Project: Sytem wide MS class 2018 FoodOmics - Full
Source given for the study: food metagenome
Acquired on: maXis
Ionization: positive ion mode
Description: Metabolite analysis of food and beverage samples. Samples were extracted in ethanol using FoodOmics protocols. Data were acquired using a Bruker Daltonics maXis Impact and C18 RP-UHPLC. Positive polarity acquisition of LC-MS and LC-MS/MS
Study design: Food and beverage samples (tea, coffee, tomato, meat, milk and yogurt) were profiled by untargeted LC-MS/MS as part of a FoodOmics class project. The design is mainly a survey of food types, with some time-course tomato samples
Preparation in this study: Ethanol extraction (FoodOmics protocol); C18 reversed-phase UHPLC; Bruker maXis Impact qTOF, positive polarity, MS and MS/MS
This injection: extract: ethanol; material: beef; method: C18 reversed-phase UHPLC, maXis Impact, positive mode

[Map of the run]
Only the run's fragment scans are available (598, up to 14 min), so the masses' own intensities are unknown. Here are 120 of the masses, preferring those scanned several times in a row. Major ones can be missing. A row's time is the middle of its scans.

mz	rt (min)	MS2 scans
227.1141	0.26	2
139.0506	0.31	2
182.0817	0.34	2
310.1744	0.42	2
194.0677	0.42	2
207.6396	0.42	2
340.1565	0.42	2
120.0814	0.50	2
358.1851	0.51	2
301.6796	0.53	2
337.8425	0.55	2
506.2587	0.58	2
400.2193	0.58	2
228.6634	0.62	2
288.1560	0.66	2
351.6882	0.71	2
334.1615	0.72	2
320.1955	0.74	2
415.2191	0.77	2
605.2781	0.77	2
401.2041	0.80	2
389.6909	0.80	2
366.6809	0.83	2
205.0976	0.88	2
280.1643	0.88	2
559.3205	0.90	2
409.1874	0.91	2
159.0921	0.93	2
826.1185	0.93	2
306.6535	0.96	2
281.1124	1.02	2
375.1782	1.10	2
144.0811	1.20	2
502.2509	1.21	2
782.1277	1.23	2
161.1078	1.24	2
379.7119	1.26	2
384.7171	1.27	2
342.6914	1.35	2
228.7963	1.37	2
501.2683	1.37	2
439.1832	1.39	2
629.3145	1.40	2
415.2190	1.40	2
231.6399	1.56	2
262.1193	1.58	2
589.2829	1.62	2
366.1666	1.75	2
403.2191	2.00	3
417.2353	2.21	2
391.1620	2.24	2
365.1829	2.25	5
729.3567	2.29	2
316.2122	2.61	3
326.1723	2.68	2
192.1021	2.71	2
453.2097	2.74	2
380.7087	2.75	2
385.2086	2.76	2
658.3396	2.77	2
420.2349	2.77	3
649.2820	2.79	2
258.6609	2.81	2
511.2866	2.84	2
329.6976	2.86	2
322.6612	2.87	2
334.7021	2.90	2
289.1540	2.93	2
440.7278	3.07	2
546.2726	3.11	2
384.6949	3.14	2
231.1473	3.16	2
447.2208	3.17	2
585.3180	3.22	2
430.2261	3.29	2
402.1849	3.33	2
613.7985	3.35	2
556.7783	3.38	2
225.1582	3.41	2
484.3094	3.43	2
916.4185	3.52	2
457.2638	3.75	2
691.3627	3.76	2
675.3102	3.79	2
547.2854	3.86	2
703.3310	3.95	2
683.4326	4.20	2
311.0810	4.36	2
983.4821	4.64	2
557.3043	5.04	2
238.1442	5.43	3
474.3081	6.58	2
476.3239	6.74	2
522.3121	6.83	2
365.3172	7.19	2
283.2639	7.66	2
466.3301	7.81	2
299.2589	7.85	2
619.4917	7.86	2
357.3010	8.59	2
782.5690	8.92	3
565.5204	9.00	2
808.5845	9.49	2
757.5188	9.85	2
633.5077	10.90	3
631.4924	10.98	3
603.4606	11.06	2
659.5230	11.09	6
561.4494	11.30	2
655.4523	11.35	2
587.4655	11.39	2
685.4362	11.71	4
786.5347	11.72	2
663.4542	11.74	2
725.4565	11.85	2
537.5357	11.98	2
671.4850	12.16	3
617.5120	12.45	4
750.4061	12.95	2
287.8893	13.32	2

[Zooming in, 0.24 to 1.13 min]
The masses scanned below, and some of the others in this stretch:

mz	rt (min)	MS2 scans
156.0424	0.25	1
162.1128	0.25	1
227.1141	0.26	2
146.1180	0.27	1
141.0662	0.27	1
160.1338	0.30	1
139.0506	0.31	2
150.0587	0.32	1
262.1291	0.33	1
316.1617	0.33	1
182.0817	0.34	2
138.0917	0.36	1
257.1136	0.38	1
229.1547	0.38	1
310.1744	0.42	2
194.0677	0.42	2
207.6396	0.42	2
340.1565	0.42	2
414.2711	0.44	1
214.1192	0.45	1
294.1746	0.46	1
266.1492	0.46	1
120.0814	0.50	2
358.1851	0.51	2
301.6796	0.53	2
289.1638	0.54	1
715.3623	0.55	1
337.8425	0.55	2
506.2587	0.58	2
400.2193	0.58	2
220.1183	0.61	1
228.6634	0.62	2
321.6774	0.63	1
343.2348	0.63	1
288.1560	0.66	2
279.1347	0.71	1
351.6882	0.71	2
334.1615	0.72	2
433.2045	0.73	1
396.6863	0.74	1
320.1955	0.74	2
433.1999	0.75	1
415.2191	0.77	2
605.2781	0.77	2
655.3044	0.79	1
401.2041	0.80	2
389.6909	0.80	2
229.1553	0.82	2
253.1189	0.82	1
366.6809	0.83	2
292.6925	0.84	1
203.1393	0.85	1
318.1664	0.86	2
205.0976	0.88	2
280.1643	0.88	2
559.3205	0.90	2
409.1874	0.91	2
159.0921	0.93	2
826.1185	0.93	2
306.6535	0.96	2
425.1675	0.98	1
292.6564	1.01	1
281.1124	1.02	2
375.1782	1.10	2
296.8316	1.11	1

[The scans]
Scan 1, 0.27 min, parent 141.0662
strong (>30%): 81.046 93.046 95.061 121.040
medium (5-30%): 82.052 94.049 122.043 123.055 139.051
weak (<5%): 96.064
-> [M+H]+ of C6H8N2O2; best candidate, uncertain: imidazole propionate, O=C(O)CCc1c[nH]cn1. Likely class: Azoles.
Chance of each structure for C6H8N2O2 [M+H]+: imidazole propionate, O=C(O)CCc1c[nH]cn1 (0.67); not listed (0.33)

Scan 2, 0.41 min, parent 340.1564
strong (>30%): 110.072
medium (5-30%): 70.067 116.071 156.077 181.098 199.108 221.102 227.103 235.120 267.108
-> Low-mass fragments fit 116.071 C5H10NO2+, 110.072 C5H8N3+. Often a marker: 110.072 (histidine immonium); isomers are possible.

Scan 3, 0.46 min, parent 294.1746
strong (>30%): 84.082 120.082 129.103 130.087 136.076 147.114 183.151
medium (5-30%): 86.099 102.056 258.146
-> Low-mass fragments fit 120.082 C8H10N+. Often a marker: 120.082 (phenylalanine immonium); isomers are possible.

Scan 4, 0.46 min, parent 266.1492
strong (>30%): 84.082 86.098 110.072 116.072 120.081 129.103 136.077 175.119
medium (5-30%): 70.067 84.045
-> Low-mass fragments fit 120.081 C8H10N+, 116.072 C5H10NO2+, 110.072 C5H8N3+, 84.082 C5H10N+, 84.045 C4H6NO+. Often a marker: 120.081 (phenylalanine immonium), 110.072 (histidine immonium), 84.082 (lysine or pipecolate immonium); isomers are possible.

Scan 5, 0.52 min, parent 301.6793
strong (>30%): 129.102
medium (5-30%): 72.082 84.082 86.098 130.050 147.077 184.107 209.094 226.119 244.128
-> Low-mass fragments fit 72.082 C4H10N+.

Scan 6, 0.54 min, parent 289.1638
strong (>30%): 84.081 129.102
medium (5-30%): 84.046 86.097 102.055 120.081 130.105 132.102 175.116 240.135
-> Low-mass fragments fit 120.081 C8H10N+, 102.055 C4H8NO2+, 86.097 C5H12N+, 84.081 C5H10N+. Often a marker: 84.081 (lysine or pipecolate immonium); isomers are possible.

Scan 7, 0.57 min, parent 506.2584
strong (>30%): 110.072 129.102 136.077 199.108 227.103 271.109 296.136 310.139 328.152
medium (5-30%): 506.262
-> Best ion formula, uncertain: C25H41NNaO6S+. The call may need more than this one scan.

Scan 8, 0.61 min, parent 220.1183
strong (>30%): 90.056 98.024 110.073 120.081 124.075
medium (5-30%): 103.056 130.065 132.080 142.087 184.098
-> [M+H]+ of C9H17NO5, probably pantothenic acid, CC(C)(CO)C(O)C(=O)NCCC(=O)O.
Chance of each structure for C9H17NO5 [M+H]+: pantothenic acid, CC(C)(CO)C(O)C(=O)NCCC(=O)O (0.86); not listed (0.14)

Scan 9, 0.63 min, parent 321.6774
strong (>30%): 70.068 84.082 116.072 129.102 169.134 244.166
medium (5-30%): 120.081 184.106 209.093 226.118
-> Low-mass fragments fit 120.081 C8H10N+, 116.072 C5H10NO2+. Often a marker: 120.081 (phenylalanine immonium); isomers are possible.

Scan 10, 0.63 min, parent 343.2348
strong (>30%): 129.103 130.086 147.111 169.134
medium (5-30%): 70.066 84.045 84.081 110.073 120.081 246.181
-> Best ion formula, uncertain: C16H31N4O4+.

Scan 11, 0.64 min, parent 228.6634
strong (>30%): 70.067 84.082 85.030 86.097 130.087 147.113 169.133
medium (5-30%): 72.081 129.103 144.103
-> No confident match or formula.

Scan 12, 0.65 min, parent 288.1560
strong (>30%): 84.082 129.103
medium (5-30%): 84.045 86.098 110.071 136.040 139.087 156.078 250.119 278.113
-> Best ion formula, uncertain: C12H22N3O5+.

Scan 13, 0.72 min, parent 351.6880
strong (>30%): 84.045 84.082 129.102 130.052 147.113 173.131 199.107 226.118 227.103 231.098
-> Low-mass fragments fit 147.113 C6H15N2O2+, 84.045 C4H6NO+. Often a marker: 84.045 (glutamate or glutamine fragment); isomers are possible.

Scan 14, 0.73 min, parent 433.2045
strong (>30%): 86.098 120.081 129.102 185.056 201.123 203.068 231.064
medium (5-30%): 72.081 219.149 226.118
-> Low-mass fragments fit 120.081 C8H10N+, 72.081 C4H10N+. Often a marker: 120.081 (phenylalanine immonium); isomers are possible.

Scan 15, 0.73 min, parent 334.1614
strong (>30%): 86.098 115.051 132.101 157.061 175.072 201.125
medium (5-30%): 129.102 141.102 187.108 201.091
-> Ion C13H24N3O7+, likely [M+H]+ of C13H23N3O7; structure open.
Chance of each structure for C13H23N3O7 [M+H]+: Ser-Asp-Leu, CC(C)CC(NC(=O)C(CC(=O)O)NC(=O)C(N)CO)C(=O)O (0.08); Ser-Asp-Ile, CCC(C)C(NC(=O)C(CC(=O)O)NC(=O)C(N)CO)C(=O)O (0.04); not listed (0.88)

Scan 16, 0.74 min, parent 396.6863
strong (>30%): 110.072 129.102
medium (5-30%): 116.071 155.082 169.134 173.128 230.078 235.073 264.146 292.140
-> Low-mass fragments fit 155.082 C7H11N2O2+, 116.071 C5H10NO2+, 110.072 C5H8N3+. Often a marker: 110.072 (histidine immonium); isomers are possible.

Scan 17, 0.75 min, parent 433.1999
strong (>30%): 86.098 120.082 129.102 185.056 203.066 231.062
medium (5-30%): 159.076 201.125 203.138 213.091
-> Low-mass fragments fit 120.082 C8H10N+. Often a marker: 120.082 (phenylalanine immonium); isomers are possible.

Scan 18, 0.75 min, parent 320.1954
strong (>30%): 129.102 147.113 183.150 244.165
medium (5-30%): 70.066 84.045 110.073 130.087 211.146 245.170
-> Low-mass fragments fit 130.087 C6H12NO2+, 84.045 C4H6NO+, 70.066 C4H8N+. Often a marker: 70.066 (proline immonium); isomers are possible.

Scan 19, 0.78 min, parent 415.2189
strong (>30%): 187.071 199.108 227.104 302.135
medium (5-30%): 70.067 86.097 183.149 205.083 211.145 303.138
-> Ion C18H31N4O7+, likely [M+H]+ of C18H30N4O7; structure open. Likely class: Polypeptides.
Chance of each structure for C18H30N4O7 [M+H]+: CCC(C)C(N)C(=O)N1CCCC1C(=O)NC(CCC(=O)O)C(=O)NCC(=O)O (in silico) (0.09); CC(C)CC(N)C(=O)N1CCCC1C(=O)NC(CCC(=O)O)C(=O)NCC(=O)O (in silico) (0.07); not listed (0.84)

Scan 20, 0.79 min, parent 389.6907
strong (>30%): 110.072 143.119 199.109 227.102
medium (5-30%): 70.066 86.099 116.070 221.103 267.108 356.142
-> Low-mass fragments fit 143.119 C7H15N2O+, 110.072 C5H8N3+. Often a marker: 110.072 (histidine immonium); isomers are possible.

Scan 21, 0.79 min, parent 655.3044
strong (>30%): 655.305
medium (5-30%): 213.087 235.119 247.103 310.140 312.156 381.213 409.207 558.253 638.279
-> Neutral losses: NH3 to 638.279.

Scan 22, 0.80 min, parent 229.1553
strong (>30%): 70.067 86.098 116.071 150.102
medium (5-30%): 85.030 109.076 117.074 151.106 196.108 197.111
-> Ion C11H21N2O3+, likely [M+H]+ of C11H20N2O3; structure open. Some main peaks are unassigned, so the spectrum may be mixed.

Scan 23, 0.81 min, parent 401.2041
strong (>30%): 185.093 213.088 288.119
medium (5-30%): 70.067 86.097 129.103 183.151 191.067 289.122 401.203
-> Ion C17H29N4O7+, likely [M+H]+ of C17H28N4O7; structure open.

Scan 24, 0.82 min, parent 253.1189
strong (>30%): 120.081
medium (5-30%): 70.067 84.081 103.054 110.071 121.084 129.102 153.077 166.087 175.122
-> Likely H-Phe-Ser-OH, NC(Cc1ccccc1)C(=O)NC(CO)C(=O)O or a close isomer (C12H16N2O4, [M+H]+). Likely class: Carboxylic acids and derivatives.

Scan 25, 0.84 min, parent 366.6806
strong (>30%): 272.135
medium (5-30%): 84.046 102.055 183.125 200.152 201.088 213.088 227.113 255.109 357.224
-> Low-mass fragments fit 102.055 C4H8NO2+, 84.046 C4H6NO+.

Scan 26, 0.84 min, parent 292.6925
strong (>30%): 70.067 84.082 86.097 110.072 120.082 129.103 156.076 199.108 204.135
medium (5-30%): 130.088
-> Low-mass fragments fit 86.097 C5H12N+, 84.082 C5H10N+. Often a marker: 86.097 (leucine or isoleucine immonium), 84.082 (lysine or pipecolate immonium); isomers are possible.

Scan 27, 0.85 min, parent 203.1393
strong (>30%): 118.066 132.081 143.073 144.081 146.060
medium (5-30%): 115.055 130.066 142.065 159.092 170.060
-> Tentatively Ala-Leu, CC(C)CC(NC(=O)C(C)N)C(=O)O or a related isomer (C9H18N2O3, [M+H]+). Some main peaks are unassigned, so the spectrum may be mixed.

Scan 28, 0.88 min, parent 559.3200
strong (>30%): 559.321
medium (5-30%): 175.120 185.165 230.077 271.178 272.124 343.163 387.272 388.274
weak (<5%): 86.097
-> Ion C23H43N8O8+, likely [M+H]+ of C23H42N8O8; structure open.
Chance of each structure for C23H42N8O8 [M+H]+: CC(C)CC(NC(=O)C(NC(=O)C(CC(=O)O)NC(=O)CN)C(C)C)C(=O)NC(CCCNC(=N)N)C(=O)O (in silico) (0.11); not listed (0.89)

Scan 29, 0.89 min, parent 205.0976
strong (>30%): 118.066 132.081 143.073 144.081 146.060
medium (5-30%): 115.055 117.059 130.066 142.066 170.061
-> [M+H]+, C11H12N2O2, NC(Cc1c[nH]c2ccccc12)C(=O)O, Tryptophan [level 2]. Belongs to Organoheterocyclic compounds > Indoles and derivatives.

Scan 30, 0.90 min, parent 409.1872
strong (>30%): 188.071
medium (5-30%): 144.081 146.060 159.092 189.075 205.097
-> Appears at about the same time as scan 29, and together they fit one molecule, C11H12N2O2, as [M+H]+ there and [2M+H]+ here. That would make the ion C22H25N4O4+.

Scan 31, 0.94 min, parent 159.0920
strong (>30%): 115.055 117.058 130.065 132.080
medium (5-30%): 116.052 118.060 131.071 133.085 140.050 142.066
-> Ion C10H11N2+, likely [M+H]+ of C10H10N2; structure open. Likely class: Indoles and derivatives.
Chance of each structure for C10H10N2 [M+H]+: 1,2,3,4-tetrahydropyrrolo[2,3-b]indole, c1ccc2c3c([nH]c2c1)NCC3 (0.39); 3-(aziridin-2-yl)-1H-indole, c1ccc2c(C3CN3)c[nH]c2c1 (0.10); 2-(1H-indol-3-yl)ethanimine, N=CCc1c[nH]c2ccccc12 (0.06); not listed (0.45)

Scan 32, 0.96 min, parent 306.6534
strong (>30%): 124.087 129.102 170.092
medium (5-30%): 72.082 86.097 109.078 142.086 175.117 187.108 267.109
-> Low-mass fragments fit 86.097 C5H12N+. Often a marker: 86.097 (leucine or isoleucine immonium); isomers are possible.

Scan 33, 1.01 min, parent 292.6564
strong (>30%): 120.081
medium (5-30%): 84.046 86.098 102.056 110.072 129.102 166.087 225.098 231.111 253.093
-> No annotation.

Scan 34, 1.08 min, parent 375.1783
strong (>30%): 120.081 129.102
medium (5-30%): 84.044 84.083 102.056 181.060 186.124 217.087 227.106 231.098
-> Low-mass fragments fit 120.081 C8H10N+, 102.056 C4H8NO2+. Often a marker: 120.081 (phenylalanine immonium); isomers are possible.

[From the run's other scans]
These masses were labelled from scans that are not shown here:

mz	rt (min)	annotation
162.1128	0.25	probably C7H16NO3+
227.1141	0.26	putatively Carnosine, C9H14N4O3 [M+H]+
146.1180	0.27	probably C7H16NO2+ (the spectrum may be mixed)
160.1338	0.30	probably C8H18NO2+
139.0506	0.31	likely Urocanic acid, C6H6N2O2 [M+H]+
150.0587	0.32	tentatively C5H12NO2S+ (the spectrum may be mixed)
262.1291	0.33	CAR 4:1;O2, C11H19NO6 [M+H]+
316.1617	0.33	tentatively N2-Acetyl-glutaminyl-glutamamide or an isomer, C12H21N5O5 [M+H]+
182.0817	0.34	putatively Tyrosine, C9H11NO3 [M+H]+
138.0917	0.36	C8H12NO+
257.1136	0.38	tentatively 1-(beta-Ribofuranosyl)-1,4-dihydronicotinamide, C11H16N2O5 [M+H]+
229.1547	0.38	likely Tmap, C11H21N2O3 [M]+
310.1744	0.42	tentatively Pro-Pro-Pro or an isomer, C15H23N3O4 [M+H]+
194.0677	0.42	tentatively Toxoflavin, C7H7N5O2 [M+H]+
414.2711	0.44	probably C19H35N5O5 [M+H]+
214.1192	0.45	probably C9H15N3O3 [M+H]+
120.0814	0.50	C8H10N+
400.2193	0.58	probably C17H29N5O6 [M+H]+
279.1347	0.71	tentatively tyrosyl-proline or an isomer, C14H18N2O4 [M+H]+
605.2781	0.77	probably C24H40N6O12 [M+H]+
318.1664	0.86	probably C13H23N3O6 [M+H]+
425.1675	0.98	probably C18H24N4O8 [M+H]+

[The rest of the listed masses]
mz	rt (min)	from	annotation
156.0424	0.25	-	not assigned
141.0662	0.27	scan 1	tentatively imidazole propionate, C6H8N2O2 [M+H]+
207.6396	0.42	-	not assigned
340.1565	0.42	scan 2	not assigned
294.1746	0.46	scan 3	not assigned
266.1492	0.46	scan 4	not assigned
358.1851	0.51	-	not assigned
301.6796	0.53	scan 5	not assigned
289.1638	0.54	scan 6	not assigned
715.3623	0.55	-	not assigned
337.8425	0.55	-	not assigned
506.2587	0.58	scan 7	tentatively C25H41NNaO6S+
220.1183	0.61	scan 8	likely pantothenic acid, C9H17NO5 [M+H]+
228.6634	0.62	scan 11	not assigned
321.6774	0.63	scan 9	not assigned
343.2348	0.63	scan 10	tentatively C16H31N4O4+
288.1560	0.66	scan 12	tentatively C12H22N3O5+
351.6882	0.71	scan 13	not assigned
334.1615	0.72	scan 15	probably C13H23N3O7 [M+H]+
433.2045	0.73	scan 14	not assigned
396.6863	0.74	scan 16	not assigned
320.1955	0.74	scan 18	not assigned
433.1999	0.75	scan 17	not assigned
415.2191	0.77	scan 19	probably C18H30N4O7 [M+H]+
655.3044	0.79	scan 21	not assigned
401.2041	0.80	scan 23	probably C17H28N4O7 [M+H]+
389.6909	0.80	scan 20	not assigned
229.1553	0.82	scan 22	probably C11H20N2O3 [M+H]+ (the spectrum may be mixed)
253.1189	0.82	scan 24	likely H-Phe-Ser-OH or an isomer, C12H16N2O4 [M+H]+
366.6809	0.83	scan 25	not assigned
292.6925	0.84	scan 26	not assigned
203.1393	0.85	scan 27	tentatively Ala-Leu or an isomer, C9H18N2O3 [M+H]+ (the spectrum may be mixed)
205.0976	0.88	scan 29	putatively Tryptophan, C11H12N2O2 [M+H]+
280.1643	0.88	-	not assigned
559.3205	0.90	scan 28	probably C23H42N8O8 [M+H]+
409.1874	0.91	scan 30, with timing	probably [2M+H]+ of the molecule that gives 205.0976 (putatively Tryptophan)
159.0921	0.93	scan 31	probably C10H10N2 [M+H]+
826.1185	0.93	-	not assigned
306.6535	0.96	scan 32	not assigned
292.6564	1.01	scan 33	not assigned
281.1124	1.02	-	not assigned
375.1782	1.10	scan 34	not assigned
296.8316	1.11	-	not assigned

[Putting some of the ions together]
- At 0.88 min, 2 masses probably come from one molecule, putatively Tryptophan (C11H12N2O2): 205.0976 [M+H]+ and 409.1874 [2M+H]+.